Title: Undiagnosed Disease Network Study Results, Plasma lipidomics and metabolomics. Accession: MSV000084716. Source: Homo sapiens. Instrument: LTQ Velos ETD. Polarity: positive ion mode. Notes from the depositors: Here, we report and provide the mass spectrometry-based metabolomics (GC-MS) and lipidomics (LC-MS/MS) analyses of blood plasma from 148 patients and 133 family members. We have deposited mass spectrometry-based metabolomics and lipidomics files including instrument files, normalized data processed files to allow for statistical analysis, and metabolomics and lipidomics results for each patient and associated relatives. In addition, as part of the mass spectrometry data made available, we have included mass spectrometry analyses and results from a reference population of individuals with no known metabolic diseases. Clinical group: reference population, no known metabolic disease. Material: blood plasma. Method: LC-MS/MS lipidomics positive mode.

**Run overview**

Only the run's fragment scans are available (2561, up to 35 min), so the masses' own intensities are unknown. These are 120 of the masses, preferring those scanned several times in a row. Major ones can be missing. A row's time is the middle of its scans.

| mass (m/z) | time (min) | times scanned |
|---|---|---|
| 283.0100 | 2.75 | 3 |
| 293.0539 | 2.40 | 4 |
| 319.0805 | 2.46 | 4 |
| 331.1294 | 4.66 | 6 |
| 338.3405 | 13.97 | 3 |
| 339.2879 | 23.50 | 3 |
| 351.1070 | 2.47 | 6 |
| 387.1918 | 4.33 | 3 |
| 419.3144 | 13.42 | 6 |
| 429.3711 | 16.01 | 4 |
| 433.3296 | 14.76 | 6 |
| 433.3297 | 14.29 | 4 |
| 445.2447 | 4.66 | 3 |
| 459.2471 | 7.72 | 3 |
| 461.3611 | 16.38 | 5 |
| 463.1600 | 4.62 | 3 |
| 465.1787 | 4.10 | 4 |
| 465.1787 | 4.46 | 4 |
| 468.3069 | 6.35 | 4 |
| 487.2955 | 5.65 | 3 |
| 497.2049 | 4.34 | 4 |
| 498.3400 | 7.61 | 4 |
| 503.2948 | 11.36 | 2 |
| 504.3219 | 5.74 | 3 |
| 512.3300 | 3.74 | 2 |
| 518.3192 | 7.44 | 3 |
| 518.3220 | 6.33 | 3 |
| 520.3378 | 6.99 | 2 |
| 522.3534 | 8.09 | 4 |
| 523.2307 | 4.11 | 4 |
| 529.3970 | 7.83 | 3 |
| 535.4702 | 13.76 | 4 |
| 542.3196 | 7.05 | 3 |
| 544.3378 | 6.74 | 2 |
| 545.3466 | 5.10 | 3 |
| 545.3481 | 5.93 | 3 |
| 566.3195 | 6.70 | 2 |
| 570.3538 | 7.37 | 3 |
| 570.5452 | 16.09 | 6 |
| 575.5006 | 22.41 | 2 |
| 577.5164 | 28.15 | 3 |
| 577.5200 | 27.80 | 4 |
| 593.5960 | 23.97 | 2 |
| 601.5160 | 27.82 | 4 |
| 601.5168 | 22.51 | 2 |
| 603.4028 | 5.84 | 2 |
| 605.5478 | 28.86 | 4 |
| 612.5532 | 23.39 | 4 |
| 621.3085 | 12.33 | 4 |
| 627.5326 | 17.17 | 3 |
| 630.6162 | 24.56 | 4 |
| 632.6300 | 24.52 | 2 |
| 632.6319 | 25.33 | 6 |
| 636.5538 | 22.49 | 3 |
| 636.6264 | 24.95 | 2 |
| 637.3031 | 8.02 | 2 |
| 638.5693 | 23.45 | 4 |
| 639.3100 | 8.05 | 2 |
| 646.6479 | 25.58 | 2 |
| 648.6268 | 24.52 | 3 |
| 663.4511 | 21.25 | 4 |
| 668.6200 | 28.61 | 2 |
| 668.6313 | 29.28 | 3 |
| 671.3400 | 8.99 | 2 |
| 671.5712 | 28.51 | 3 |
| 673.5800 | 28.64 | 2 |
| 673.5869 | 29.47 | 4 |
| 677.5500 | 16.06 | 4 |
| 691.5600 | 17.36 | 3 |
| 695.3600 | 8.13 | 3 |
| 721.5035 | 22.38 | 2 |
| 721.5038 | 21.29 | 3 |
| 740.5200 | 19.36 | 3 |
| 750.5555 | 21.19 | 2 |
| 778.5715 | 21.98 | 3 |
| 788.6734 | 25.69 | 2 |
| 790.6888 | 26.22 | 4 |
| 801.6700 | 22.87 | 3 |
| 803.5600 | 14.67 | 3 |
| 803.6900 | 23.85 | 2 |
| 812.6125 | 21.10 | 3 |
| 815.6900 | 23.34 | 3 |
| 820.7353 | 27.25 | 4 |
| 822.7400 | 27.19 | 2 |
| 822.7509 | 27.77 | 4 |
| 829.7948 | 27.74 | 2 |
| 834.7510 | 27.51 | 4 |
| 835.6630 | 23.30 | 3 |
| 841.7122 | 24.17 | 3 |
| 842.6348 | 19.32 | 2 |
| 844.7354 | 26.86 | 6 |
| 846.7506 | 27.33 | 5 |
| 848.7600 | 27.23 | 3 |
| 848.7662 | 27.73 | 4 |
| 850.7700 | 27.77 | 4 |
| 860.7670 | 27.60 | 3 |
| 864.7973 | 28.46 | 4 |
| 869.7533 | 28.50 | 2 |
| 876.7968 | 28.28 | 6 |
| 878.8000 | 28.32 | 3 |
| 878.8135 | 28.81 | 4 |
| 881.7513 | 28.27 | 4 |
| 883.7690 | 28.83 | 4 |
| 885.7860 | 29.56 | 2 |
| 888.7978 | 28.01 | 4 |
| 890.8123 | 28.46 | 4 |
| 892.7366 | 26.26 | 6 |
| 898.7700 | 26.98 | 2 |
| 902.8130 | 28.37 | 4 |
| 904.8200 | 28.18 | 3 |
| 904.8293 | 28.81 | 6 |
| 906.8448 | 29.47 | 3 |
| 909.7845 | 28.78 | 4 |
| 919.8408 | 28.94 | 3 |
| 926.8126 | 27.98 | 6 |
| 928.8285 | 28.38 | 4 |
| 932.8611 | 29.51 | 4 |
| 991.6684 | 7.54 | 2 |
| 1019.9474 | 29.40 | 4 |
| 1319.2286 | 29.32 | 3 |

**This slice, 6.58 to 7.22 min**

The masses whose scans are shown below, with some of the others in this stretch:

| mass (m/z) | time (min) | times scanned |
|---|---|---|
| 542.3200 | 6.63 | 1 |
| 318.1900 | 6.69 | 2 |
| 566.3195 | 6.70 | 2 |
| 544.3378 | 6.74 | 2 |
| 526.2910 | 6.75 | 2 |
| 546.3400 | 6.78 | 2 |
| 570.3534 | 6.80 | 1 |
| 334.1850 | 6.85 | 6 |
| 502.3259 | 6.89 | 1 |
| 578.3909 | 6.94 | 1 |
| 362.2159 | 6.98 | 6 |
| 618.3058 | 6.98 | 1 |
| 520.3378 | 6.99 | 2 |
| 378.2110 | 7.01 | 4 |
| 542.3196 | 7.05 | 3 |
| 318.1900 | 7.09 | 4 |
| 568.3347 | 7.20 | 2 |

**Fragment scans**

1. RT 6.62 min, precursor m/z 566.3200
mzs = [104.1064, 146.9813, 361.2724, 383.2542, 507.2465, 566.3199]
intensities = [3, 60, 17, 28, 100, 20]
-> Likely the lipid LPC 20:4 (C28H50NO7P, [M+Na]+). Estimated probability 0.89.
Annotated peaks: m/z 566.3199 C28H50NNaO7P+ precursor; m/z 507.2465 C25H41NaO7P+ (loss of C3H9N); m/z 361.2724 C23H37O3+; m/z 146.9813 C2H5NaO4P+

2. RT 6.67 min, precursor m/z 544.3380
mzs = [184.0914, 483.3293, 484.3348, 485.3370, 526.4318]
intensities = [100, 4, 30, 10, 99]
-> Comes out with scan 1, and the two masses fit one molecule, C28H50NO7P, as [M+Na]+ there and [M+H]+ here. So this ion is probably C28H51NO7P+.

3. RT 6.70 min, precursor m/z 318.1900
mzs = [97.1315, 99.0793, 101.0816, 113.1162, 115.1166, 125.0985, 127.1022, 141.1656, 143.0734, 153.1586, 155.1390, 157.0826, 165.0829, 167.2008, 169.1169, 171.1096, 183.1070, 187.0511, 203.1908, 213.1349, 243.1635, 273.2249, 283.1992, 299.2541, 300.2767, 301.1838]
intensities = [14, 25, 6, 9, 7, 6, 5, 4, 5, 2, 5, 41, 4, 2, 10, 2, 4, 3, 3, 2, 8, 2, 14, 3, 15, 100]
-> Ion formula C15H28NO6+; adduct and structure open. This scan alone may not settle the call. Some main peaks are unassigned, so the spectrum may be mixed.

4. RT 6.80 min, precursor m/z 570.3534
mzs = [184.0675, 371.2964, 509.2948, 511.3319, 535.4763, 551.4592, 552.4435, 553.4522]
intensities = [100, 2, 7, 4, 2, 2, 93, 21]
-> Ion formula C30H53NO7P+; adduct and structure open. This scan alone may not settle the call. Some main peaks are unassigned, so the spectrum may be mixed.

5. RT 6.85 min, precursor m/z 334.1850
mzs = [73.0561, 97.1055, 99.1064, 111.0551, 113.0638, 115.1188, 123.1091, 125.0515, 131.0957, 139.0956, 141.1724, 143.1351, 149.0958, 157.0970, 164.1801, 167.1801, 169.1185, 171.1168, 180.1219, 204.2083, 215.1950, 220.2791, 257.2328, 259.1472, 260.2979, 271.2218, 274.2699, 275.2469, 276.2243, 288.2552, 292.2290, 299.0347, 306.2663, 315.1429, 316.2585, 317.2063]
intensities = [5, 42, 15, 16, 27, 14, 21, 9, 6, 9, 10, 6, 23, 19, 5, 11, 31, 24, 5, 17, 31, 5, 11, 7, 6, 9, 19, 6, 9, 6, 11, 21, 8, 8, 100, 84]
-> Ion formula C15H28NO7+; adduct and structure open. This scan alone may not settle the call. Some main peaks are unassigned, so the spectrum may be mixed.

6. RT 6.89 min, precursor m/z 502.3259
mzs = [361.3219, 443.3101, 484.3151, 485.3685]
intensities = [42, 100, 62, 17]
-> Tentative composition C26H49NO6P+. This scan alone may not settle the call.

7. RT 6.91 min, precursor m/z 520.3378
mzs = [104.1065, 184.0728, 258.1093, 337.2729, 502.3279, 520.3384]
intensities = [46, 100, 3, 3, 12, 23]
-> lysophosphatidylcholine; LPC 18:2; C26H50NO7P; [M+H]+. Double-bond position and branching are not determined.
Annotated peaks: m/z 520.3384 C26H51NO7P+ precursor; m/z 502.3279 C26H49NO6P+ (loss of H2O); m/z 184.0728 C5H15NO4P+; m/z 104.1065 C5H14NO+

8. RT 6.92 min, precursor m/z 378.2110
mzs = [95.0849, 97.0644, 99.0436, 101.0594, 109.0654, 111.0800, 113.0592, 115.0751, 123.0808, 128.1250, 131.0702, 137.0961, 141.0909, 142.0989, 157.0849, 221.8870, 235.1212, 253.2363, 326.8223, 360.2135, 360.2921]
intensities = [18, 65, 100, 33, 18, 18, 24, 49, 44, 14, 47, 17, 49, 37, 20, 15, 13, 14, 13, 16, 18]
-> Tentative composition C17H32NO8+. This scan alone may not settle the call. Estimated probability 0.68.
Annotated peaks: m/z 157.0849 C8H13O3+; m/z 141.0909 C8H13O2+; m/z 137.0961 C9H13O+; m/z 131.0702 C6H11O3+; m/z 123.0808 C8H11O+; m/z 115.0751 C6H11O2+; m/z 113.0592 C6H9O2+; m/z 111.0800 C7H11O+; m/z 109.0654 C7H9O+; m/z 101.0594 C5H9O2+; m/z 99.0436 C5H7O2+; m/z 97.0644 C6H9O+; m/z 95.0849 C7H11+

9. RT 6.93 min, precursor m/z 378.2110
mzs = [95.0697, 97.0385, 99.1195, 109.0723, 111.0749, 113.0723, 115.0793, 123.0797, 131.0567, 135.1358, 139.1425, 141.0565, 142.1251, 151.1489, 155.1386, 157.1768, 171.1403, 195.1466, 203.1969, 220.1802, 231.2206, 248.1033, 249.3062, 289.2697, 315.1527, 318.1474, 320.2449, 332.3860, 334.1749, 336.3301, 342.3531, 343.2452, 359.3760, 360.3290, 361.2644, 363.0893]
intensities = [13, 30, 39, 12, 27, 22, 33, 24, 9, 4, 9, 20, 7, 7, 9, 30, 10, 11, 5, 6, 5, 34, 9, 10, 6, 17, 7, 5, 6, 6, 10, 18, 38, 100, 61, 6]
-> Tentative composition C17H32NO8+. This scan alone may not settle the call. Some main peaks are unassigned, so the spectrum may be mixed.

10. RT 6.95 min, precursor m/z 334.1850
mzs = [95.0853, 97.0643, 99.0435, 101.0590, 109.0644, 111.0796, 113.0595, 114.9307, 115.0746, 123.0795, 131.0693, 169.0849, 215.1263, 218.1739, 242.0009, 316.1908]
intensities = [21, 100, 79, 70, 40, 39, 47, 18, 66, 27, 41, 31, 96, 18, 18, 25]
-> Ion C15H28NO7+, likely [M+NH4]+ of C15H24O7; structure open. This scan alone may not settle the call. Estimated probability 0.75.
Annotated peaks: m/z 218.1739 C11H24NO3+; m/z 215.1263 C11H19O4+; m/z 169.0849 C9H13O3+; m/z 131.0693 C6H11O3+; m/z 123.0795 C8H11O+; m/z 115.0746 C6H11O2+; m/z 113.0595 C6H9O2+; m/z 111.0796 C7H11O+; m/z 109.0644 C7H9O+; m/z 101.0590 C5H9O2+; m/z 99.0435 C5H7O2+; m/z 97.0643 C6H9O+; m/z 95.0853 C7H11+

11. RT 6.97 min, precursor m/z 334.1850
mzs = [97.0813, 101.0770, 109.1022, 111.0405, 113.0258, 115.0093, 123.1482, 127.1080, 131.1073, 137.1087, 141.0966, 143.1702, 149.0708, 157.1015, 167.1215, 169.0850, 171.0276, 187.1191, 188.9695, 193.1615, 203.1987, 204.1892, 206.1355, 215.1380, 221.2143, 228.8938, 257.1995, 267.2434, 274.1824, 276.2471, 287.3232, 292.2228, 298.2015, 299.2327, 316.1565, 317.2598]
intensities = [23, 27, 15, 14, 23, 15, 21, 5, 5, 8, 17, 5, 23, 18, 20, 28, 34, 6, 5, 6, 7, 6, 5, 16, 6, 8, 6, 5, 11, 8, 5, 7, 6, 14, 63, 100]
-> Ion formula C15H28NO7+; adduct and structure open. This scan alone may not settle the call.

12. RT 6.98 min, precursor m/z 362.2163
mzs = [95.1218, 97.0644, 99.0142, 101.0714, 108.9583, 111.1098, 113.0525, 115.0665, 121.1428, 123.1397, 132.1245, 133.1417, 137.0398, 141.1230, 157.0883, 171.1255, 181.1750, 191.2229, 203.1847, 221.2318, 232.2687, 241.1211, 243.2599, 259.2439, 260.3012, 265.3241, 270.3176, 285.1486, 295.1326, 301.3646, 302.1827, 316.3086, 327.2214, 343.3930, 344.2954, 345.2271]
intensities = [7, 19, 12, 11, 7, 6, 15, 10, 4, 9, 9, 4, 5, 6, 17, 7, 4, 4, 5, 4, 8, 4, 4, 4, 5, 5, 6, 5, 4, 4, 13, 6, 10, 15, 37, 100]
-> Ion formula C17H32NO7+; adduct and structure open. This scan alone may not settle the call. Some main peaks are unassigned, so the spectrum may be mixed.

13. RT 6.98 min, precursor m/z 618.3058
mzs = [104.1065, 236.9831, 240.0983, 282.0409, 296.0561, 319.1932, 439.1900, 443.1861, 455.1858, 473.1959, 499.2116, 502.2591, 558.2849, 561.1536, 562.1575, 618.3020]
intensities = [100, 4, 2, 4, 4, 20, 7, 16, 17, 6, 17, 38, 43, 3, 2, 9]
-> Mass differences fit C2H4O2 to 558.2849. Small ions: 104.1065 C5H14NO+. Commonly read as 104.1065 (choline), though other structures fit. Formula: undetermined. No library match.

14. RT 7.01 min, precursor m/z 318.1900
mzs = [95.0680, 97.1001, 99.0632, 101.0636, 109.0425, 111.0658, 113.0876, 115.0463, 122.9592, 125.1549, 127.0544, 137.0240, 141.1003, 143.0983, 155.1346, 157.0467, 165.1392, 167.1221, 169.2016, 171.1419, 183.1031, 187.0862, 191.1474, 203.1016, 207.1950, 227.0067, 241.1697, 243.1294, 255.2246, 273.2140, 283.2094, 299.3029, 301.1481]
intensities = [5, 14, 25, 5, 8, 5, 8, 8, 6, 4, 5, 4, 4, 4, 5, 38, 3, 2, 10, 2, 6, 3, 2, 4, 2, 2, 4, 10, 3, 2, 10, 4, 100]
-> Ion formula C15H28NO6+; adduct and structure open. This scan alone may not settle the call. Some main peaks are unassigned, so the spectrum may be mixed.

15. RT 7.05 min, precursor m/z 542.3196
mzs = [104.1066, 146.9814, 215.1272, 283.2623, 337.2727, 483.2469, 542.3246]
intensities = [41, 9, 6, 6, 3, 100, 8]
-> Elutes with scan 7, and together they fit one molecule, C26H50NO7P, as [M+H]+ there and [M+Na]+ here. The ion is then C26H50NNaO7P+.
Annotated peaks: m/z 542.3246 C26H50NNaO7P+ precursor; m/z 483.2469 C23H41NaO7P+ (loss of C3H9N); m/z 283.2623 C18H35O2+; m/z 215.1272 C11H19O4+; m/z 146.9814 C2H5NaO4P+; m/z 104.1066 C5H14NO+

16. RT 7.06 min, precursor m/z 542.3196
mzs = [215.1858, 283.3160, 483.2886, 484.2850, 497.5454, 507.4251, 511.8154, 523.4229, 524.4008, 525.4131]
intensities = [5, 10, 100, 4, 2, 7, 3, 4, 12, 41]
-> Comes out with scan 7, and together they fit one molecule, C26H50NO7P, as [M+H]+ there and [M+Na]+ here. The ion is then C26H50NNaO7P+.

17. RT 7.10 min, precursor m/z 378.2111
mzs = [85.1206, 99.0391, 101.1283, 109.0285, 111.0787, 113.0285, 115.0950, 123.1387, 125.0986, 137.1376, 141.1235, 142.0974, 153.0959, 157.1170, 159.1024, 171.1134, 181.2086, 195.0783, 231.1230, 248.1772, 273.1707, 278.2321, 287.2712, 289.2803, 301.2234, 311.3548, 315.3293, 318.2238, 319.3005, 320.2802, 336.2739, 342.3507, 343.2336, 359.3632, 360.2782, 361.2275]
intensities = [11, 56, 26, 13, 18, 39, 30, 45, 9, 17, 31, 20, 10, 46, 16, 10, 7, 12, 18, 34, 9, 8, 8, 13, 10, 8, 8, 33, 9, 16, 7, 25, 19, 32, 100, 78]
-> Tentative composition C17H32NO8+. This scan alone may not settle the call. Some main peaks are unassigned, so the spectrum may be mixed.

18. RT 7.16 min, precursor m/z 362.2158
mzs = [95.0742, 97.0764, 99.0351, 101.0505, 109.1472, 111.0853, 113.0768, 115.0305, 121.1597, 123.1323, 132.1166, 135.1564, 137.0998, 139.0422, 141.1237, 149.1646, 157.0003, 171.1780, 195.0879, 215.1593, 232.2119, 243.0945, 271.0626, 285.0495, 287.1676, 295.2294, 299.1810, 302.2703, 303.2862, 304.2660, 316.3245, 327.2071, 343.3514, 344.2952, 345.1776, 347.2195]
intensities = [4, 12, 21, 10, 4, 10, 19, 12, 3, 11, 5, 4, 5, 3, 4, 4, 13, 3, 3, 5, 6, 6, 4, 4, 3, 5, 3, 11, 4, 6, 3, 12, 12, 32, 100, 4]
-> Ion formula C17H32NO7+; adduct and structure open. This scan alone may not settle the call.

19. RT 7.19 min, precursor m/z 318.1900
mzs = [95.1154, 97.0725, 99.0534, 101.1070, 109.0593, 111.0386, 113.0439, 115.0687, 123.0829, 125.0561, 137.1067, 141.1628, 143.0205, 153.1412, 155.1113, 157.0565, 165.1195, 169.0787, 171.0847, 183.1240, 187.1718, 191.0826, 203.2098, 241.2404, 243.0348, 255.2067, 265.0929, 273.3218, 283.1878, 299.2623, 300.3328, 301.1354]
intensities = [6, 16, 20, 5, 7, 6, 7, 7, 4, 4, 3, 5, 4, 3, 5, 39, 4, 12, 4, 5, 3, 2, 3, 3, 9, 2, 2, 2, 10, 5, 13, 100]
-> Ion formula C15H28NO6+; adduct and structure open. This scan alone may not settle the call. Some main peaks are unassigned, so the spectrum may be mixed.

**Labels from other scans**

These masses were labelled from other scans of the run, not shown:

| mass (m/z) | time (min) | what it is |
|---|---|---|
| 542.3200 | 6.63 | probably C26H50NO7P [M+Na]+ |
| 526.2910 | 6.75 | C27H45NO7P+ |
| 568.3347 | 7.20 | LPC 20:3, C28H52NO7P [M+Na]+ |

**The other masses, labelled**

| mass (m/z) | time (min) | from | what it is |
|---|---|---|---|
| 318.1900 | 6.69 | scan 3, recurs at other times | probably C15H28NO6+ (the spectrum may be mixed) (perhaps background, or a peak's tail) |
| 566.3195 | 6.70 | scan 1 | likely LPC 20:4, C28H50NO7P [M+Na]+ |
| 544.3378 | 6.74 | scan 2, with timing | probably [M+H]+ of the molecule that gives 566.3195 (likely LPC 20:4) |
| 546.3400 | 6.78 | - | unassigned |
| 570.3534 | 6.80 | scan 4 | probably C30H53NO7P+ (the spectrum may be mixed) |
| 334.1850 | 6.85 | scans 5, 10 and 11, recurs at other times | probably C15H24O7 [M+NH4]+ (perhaps background, or a peak's tail) |
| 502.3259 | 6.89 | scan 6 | tentatively C26H49NO6P+ |
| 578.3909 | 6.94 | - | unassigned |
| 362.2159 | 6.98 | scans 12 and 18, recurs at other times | probably C17H32NO7+ (the spectrum may be mixed) (perhaps background, or a peak's tail) |
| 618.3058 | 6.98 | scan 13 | unassigned |
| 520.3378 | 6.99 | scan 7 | LPC 18:2, C26H50NO7P [M+H]+ |
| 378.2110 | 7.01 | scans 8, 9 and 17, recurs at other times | tentatively C17H32NO8+ (perhaps background, or a peak's tail) |
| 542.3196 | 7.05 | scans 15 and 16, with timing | probably [M+Na]+ of the molecule that gives 520.3378 (LPC 18:2) |
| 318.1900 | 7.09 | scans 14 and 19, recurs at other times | probably C15H28NO6+ (the spectrum may be mixed) (perhaps background, or a peak's tail) |

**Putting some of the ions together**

- At 6.70 min, 2 masses probably come from one molecule, likely LPC 20:4 (C28H50NO7P): 566.3195 [M+Na]+ and 544.3378 [M+H]+.
- At 6.99 min, 2 masses probably come from one molecule, LPC 18:2 (C26H50NO7P): 520.3378 [M+H]+ and 542.3196 [M+Na]+.